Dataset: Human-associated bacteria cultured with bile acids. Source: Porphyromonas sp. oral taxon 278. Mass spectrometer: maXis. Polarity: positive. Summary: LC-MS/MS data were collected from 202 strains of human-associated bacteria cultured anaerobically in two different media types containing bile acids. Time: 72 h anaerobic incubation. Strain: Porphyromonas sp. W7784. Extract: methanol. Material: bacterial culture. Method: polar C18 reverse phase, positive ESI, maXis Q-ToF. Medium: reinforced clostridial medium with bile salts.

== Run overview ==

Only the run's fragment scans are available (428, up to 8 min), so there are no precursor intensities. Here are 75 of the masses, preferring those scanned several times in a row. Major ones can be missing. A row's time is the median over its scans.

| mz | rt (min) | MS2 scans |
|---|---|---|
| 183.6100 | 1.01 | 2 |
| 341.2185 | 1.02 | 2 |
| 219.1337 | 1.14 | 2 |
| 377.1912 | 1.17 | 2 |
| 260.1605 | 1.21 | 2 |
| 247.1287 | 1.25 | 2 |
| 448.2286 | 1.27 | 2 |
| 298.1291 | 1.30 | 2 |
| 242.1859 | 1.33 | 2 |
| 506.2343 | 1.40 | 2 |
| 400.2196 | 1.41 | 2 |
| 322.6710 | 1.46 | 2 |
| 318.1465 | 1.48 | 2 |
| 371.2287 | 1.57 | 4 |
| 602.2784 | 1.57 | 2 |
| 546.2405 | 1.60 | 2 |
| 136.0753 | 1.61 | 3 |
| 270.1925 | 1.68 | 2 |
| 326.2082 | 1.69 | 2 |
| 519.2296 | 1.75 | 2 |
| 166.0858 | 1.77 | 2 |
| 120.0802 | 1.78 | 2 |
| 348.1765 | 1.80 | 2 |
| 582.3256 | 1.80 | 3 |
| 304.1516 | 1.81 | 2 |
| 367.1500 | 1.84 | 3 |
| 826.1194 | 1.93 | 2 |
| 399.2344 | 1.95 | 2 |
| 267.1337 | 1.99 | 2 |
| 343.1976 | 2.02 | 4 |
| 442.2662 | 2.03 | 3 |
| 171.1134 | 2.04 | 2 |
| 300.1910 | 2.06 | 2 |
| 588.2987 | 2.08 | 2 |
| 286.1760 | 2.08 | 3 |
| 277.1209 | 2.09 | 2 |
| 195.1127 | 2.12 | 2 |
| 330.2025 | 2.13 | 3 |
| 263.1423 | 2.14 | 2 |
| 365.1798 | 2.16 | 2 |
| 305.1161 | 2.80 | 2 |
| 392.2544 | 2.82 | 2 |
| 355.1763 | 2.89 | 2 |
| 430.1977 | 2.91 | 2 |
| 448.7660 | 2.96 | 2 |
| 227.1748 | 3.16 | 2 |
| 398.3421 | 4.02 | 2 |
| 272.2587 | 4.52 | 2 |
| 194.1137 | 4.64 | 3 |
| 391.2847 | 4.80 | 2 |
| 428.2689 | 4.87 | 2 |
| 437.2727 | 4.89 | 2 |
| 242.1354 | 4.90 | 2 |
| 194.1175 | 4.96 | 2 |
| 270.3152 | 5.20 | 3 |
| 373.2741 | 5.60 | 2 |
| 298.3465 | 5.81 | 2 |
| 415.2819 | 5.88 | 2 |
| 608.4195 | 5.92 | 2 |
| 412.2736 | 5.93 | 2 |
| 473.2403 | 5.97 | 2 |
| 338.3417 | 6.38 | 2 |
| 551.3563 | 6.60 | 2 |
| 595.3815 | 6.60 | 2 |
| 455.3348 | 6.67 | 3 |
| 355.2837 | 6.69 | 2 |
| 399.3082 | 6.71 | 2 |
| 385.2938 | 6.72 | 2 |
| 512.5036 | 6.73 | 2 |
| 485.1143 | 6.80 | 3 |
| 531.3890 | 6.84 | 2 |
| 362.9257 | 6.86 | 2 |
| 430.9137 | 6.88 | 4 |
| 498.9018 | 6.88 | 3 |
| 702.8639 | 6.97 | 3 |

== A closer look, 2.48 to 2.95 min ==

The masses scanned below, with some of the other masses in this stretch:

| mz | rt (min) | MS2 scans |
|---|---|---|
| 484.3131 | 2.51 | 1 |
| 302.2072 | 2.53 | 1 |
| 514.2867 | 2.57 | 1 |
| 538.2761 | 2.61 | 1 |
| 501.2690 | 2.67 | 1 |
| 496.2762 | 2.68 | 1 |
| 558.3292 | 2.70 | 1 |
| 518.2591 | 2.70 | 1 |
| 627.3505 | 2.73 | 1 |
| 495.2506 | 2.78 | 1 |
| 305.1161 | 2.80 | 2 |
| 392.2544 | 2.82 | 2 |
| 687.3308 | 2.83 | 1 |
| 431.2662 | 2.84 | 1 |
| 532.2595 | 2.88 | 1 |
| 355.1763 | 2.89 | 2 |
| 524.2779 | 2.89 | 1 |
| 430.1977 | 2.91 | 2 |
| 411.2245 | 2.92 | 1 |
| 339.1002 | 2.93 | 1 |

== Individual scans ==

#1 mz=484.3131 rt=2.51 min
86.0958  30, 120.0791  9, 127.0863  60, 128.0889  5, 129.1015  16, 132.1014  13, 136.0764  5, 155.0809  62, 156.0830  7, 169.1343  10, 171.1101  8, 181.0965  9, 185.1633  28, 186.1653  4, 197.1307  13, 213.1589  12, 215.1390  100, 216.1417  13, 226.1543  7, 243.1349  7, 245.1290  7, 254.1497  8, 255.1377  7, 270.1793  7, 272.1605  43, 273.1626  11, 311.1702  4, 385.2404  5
[M+H]+ of C23H41N5O6; a weak lead is CC(C)CC(NC(=O)C(N)C(C)C)C(=O)NCC(=O)N1CCCC1C(=O)NC(C(=O)O)C(C)C or something close to it.
Structure candidates for C23H41N5O6 [M+H]+, most likely first:
- CC(C)CC(NC(=O)C(N)C(C)C)C(=O)NCC(=O)N1CCCC1C(=O)NC(C(=O)O)C(C)C (0.19)
- CCC(C)C(NC(=O)C(N)C(C)C)C(=O)NCC(=O)N1CCCC1C(=O)NC(C(=O)O)C(C)C (in silico) (0.04)
- CCC(C)C(N)C(=O)NC(C(=O)NCC(=O)N1CCCC1C(=O)NC(C(=O)O)C(C)C)C(C)C (in silico) (0.03)
- something else (0.74)
Annotated peaks:
- 86.0958 = C5H12N+
- 127.0863 = C6H11N2O+
- 129.1015 = C6H13N2O+
- 132.1014 = C6H14NO2+
- 136.0764 = C8H10NO+
- 155.0809 = C7H11N2O2+
- 169.1343 = C9H17N2O+
- 181.0965 = C9H13N2O2+
- 213.1589 = C11H21N2O2+
- 215.1390 = C10H19N2O3+
- 226.1543 = C11H20N3O2+
- 243.1349 = C11H19N2O4+
- 245.1290 = C14H17N2O2+
- 254.1497 = C12H20N3O3+
- 255.1377 = C17H19O2+
- 272.1605 = C12H22N3O4+
- 311.1702 = C14H23N4O4+

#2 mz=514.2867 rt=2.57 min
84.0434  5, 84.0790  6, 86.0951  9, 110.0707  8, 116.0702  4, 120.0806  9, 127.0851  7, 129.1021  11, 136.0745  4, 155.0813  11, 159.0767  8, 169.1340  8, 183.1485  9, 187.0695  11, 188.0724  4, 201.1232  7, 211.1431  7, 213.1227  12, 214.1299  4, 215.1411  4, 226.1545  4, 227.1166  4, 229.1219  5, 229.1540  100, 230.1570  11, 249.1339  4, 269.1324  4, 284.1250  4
Tentative composition C23H40N5O8+.
Annotated peaks:
- 110.0707 = C5H8N3+
- 116.0702 = C5H10NO2+
- 120.0806 = C8H10N+
- 129.1021 = C6H13N2O+
- 155.0813 = C7H11N2O2+
- 159.0767 = C6H11N2O3+
- 169.1340 = C9H17N2O+
- 183.1485 = C10H19N2O+
- 187.0695 = C5H9N5O3+•
- 201.1232 = C9H17N2O3+
- 211.1431 = C11H19N2O2+
- 213.1227 = C10H17N2O3+
- 229.1219 = C15H17O2+
- 229.1540 = C11H21N2O3+
- 284.1250 = C12H18N3O5+

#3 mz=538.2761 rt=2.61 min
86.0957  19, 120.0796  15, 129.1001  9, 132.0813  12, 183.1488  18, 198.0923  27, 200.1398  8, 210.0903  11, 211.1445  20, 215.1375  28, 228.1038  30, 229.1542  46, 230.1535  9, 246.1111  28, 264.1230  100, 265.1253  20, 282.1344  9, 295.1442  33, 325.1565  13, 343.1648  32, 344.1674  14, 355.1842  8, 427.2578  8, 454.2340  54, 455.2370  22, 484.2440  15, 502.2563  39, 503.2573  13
Tentative composition C26H40N3O9+.
Structure candidates for C26H39N3O9 [M+H]+, most likely first:
- CC(C)CC(NC(=O)C1CCCN1C(=O)C(Cc1ccccc1)NCC(=O)C(O)C(O)C(O)CO)C(=O)O (in silico) (0.06)
- CCC(C)C(NC(=O)C1CCCN1C(=O)C(Cc1ccccc1)NCC(=O)C(O)C(O)C(O)CO)C(=O)O (in silico) (0.06)
- something else (0.88)
Annotated peaks:
- 86.0957 = C5H12N+
- 132.0813 = C9H10N+
- 183.1488 = C10H19N2O+
- 198.0923 = C13H12NO+
- 200.1398 = C9H18N3O2+
- 210.0903 = C14H12NO+
- 211.1445 = C11H19N2O2+
- 229.1542 = C11H21N2O3+
- 230.1535 = C15H20NO+
- 246.1111 = C14H16NO3+
- 264.1230 = C14H18NO4+
- 282.1344 = C14H20NO5+
- 295.1442 = C18H19N2O2+
- 343.1648 = C19H23N2O4+
- 427.2578 = C25H35N2O4+
- 454.2340 = C25H32N3O5+
- 484.2440 = C26H34N3O6+ (loss of 3 H2O)
- 502.2563 = C26H36N3O7+ (loss of 2 H2O)

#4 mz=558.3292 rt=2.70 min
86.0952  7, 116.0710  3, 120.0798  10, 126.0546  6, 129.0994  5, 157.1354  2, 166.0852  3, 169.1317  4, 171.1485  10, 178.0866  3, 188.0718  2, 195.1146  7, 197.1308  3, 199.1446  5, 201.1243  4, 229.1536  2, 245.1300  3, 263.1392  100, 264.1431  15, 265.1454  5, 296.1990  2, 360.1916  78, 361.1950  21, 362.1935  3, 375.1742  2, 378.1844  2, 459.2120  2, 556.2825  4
Likely CC(C)C(N)C(=O)NC(C(=O)N1CCCC1C(=O)N1CCCC1C(=O)NC(Cc1ccccc1)C(=O)O)C(C)C or a close isomer (C29H43N5O6, [M+H]+).
Annotated peaks:
- 120.0798 = C8H10N+
- 126.0546 = C6H8NO2+
- 171.1485 = C9H19N2O+
- 199.1446 = C10H19N2O2+
- 263.1392 = C14H19N2O3+
- 360.1916 = C19H26N3O4+

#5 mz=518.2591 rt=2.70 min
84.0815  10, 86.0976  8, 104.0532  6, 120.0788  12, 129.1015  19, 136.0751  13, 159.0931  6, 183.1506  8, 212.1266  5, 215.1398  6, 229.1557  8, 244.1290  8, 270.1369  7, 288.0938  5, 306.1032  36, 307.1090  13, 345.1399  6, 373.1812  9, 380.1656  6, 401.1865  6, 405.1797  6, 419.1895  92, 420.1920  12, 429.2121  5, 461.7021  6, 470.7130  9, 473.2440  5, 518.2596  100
Ion C23H37N5NaO7+, likely [M+Na]+ of C23H37N5O7; structure open. A better scan would help confirm this.
Annotated peaks:
- 84.0815 = C5H10N+
- 120.0788 = C6H11NNa+
- 129.1015 = C6H13N2O+
- 136.0751 = C8H10NO+
- 244.1290 = C10H18N3O4+
- 419.1895 = C18H28N4NaO6+ (loss of C5H9NO)
- 518.2596 = C23H37N5NaO7+ precursor

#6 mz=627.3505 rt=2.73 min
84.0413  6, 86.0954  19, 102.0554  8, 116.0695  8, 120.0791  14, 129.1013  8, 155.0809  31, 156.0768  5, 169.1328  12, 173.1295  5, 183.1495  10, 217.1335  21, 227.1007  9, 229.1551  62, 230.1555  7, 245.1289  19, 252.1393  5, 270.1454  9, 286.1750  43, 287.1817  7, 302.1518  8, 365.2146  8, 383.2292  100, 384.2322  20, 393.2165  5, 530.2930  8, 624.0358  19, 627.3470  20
[M+H]+ of C32H46N6O7; a weak lead is Isoleucine, L-prolyl-phenylalanyl-prolylglycyl-prolyl-, CCC(C)C(NC(=O)C1CCCN1C(=O)CNC(=O)C1CCCN1C(=O)C(Cc1ccccc1)NC(=O)C1CCCN1)C(=O)O or something close to it.
Annotated peaks:
- 102.0554 = C4H8NO2+
- 129.1013 = C6H13N2O+
- 155.0809 = C7H11N2O2+
- 156.0768 = C6H10N3O2+
- 169.1328 = C9H17N2O+
- 183.1495 = C10H19N2O+
- 217.1335 = C13H17N2O+
- 229.1551 = C11H21N2O3+
- 245.1289 = C14H17N2O2+
- 252.1393 = C17H18NO+
- 270.1454 = C12H20N3O4+
- 286.1750 = C13H24N3O4+
- 287.1817 = C11H23N6O3+
- 365.2146 = C13H29N6O6+
- 383.2292 = C18H31N4O5+
- 393.2165 = C24H29N2O3+
- 627.3470 = C32H47N6O7+ precursor

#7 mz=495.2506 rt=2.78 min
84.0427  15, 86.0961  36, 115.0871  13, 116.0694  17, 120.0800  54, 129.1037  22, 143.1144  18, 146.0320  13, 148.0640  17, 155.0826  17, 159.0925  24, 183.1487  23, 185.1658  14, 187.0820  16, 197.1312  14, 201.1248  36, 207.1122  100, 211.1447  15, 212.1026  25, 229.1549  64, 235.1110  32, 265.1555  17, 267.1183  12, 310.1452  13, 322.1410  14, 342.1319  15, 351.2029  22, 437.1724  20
Tentative composition C20H36N6NaO7+. The call may need more than this one scan.
Annotated peaks:
- 84.0427 = C2H7NNaO+
- 86.0961 = C5H12N+
- 115.0871 = C5H11N2O+
- 120.0800 = C8H10N+
- 146.0320 = C5H5N3NaO+
- 148.0640 = C8H8N2O+•
- 159.0925 = C10H11N2+
- 183.1487 = C10H19N2O+
- 185.1658 = C10H21N2O+
- 187.0820 = C6H11N4O3+
- 197.1312 = C15H17+
- 201.1248 = C12H18NaO+
- 207.1122 = C11H15N2O2+
- 212.1026 = C9H14N3O3+
- 351.2029 = C17H27N4O4+

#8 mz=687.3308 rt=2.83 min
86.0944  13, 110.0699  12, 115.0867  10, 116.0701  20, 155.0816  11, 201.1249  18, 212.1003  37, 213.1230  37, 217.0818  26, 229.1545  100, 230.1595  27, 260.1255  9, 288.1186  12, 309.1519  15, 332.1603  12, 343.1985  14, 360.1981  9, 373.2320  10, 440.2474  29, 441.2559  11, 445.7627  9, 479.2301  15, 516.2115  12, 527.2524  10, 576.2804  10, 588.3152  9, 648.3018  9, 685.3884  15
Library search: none. No confident formula. Low-mass fragments fit 116.0701 C5H10NO2+, 115.0867 C5H11N2O+.

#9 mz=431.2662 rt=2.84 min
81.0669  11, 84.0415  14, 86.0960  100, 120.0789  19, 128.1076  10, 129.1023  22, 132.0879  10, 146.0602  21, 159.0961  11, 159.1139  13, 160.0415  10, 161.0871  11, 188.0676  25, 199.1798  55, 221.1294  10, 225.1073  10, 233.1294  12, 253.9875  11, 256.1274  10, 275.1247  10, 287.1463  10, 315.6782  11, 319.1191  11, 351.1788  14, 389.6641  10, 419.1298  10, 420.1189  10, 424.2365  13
Tentative composition C23H35N4O4+.
Annotated peaks:
- 86.0960 = C5H12N+
- 128.1076 = C7H14NO+
- 129.1023 = C6H13N2O+
- 146.0602 = C9H8NO+
- 188.0676 = C6H10N3O4+
- 199.1798 = C11H23N2O+
- 221.1294 = C12H17N2O2+
- 233.1294 = C13H17N2O2+

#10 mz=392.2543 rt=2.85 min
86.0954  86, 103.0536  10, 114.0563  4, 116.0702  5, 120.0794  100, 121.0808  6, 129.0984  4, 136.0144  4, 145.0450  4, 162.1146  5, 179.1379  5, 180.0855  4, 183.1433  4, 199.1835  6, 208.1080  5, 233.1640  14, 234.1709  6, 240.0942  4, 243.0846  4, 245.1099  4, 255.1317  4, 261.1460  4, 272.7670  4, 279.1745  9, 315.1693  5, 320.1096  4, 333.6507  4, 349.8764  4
Ion C21H34N3O4+, likely [M+H]+ of C21H33N3O4; structure open.
Structure candidates for C21H33N3O4 [M+H]+, most likely first:
- Leu-Phe-Leu, CC(C)CC(N)C(=O)NC(Cc1ccccc1)C(=O)NC(CC(C)C)C(=O)O (0.11)
- Leu-Leu-Phe, CC(C)CC(N)C(=O)NC(CC(C)C)C(=O)NC(Cc1ccccc1)C(=O)O (0.09)
- Leu-Phe-Ile, CCC(C)C(NC(=O)C(Cc1ccccc1)NC(=O)C(N)CC(C)C)C(=O)O (0.06)
- Ile-Phe-Leu, CCC(C)C(N)C(=O)NC(Cc1ccccc1)C(=O)NC(CC(C)C)C(=O)O (0.05)
- Ile-Phe-Ile, CCC(C)C(N)C(=O)NC(Cc1ccccc1)C(=O)NC(C(=O)O)C(C)CC (0.05)
- something else (0.64)
Annotated peaks:
- 86.0954 = C5H12N+
- 103.0536 = C8H7+
- 116.0702 = C5H10NO2+
- 208.1080 = C10H14N3O2+
- 233.1640 = C14H21N2O+
- 234.1709 = C11H24NO4+
- 279.1745 = C20H23O+
- 315.1693 = C18H23N2O3+

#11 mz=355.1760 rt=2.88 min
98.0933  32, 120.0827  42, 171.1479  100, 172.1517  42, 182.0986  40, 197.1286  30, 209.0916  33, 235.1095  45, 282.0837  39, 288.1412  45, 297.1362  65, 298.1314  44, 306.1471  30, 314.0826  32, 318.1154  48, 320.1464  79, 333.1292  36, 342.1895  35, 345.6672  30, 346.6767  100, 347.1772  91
Tentative composition C19H23N4O3+. A better scan would help confirm this. Some main peaks are unassigned, so the spectrum may be mixed.

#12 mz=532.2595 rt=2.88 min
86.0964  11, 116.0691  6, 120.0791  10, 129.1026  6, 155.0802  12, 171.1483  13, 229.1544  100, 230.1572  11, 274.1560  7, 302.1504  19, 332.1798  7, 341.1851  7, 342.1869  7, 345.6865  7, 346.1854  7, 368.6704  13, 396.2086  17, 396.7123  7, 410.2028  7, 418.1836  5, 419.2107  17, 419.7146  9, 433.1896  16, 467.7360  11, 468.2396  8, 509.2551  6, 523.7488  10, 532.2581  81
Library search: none. No confident formula. Low-mass fragments fit 129.1026 C6H13N2O+, 86.0964 C5H12N+.

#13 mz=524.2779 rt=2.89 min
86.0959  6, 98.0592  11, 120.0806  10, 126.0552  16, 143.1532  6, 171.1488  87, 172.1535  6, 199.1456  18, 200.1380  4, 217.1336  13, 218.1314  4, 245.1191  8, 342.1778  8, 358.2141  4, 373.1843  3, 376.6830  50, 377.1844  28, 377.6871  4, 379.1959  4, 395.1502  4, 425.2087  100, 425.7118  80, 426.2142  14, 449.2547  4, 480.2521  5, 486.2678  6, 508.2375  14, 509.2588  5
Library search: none. No confident formula. Low-mass fragments fit 126.0552 C6H8NO2+, 120.0806 C8H10N+, 86.0959 C5H12N+.

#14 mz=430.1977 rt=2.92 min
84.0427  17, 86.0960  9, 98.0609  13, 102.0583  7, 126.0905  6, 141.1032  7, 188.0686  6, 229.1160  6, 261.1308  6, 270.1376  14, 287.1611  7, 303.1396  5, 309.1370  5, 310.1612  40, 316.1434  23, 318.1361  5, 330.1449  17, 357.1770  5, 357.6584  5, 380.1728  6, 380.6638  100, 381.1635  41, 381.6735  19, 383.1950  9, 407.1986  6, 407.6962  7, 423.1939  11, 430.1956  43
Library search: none. No confident formula. Low-mass fragments fit 98.0609 C5H8NO+, 86.0960 C5H12N+.

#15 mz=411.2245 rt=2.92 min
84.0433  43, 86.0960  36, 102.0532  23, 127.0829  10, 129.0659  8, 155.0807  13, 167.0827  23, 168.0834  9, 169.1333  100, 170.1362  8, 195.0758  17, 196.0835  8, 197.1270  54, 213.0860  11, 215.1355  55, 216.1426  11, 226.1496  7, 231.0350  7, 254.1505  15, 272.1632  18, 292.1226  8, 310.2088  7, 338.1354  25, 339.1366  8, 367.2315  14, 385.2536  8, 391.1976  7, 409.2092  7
Tentative composition C19H31N4O6+. A better scan would help confirm this.
Annotated peaks:
- 86.0960 = C5H12N+
- 129.0659 = C5H9N2O2+
- 155.0807 = C7H11N2O2+
- 169.1333 = C9H17N2O+
- 195.0758 = C9H11N2O3+
- 213.0860 = C9H13N2O4+
- 231.0350 = C6H7N4O6+
- 254.1505 = C12H20N3O3+
- 338.1354 = C15H20N3O6+ (loss of C4H11N)

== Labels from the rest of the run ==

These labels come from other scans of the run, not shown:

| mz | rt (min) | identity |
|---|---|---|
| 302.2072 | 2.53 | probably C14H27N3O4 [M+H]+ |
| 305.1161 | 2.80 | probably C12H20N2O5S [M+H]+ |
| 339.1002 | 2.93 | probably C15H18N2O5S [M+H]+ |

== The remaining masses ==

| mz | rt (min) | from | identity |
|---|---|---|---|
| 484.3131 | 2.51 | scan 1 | tentatively CC(C)CC(NC(=O)C(N)C(C)C)C(=O)NCC(=O)N1CCCC1C(=O)NC(C(=O)O)C(C)C or an isomer, C23H41N5O6 [M+H]+ |
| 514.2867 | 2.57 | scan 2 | tentatively C23H40N5O8+ |
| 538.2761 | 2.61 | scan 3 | tentatively C26H40N3O9+ |
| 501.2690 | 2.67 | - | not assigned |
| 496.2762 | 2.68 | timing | probably [M+H]+ of the molecule that gives 518.2591 (C23H37N5O7) |
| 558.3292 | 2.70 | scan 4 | likely CC(C)C(N)C(=O)NC(C(=O)N1CCCC1C(=O)N1CCCC1C(=O)NC(Cc1ccccc1)C(=O)O)C(C)C or an isomer, C29H43N5O6 [M+H]+ |
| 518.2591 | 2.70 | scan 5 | probably C23H37N5O7 [M+Na]+ |
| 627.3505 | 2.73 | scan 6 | tentatively Isoleucine, L-prolyl-phenylalanyl-prolylglycyl-prolyl- or an isomer, C32H46N6O7 [M+H]+ |
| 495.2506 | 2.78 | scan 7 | tentatively C20H36N6NaO7+ |
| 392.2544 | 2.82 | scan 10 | probably C21H33N3O4 [M+H]+ |
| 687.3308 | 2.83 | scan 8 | not assigned |
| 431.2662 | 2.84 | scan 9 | tentatively C23H35N4O4+ |
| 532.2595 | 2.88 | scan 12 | not assigned |
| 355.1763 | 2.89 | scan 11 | tentatively C19H23N4O3+ (the spectrum may be mixed) |
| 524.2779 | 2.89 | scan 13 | not assigned |
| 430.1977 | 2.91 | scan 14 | not assigned |
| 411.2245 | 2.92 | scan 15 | tentatively C19H31N4O6+ |

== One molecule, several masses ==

- At 2.70 min, 2 masses probably come from one molecule, C23H37N5O7: 518.2591 [M+Na]+ and 496.2762 [M+H]+.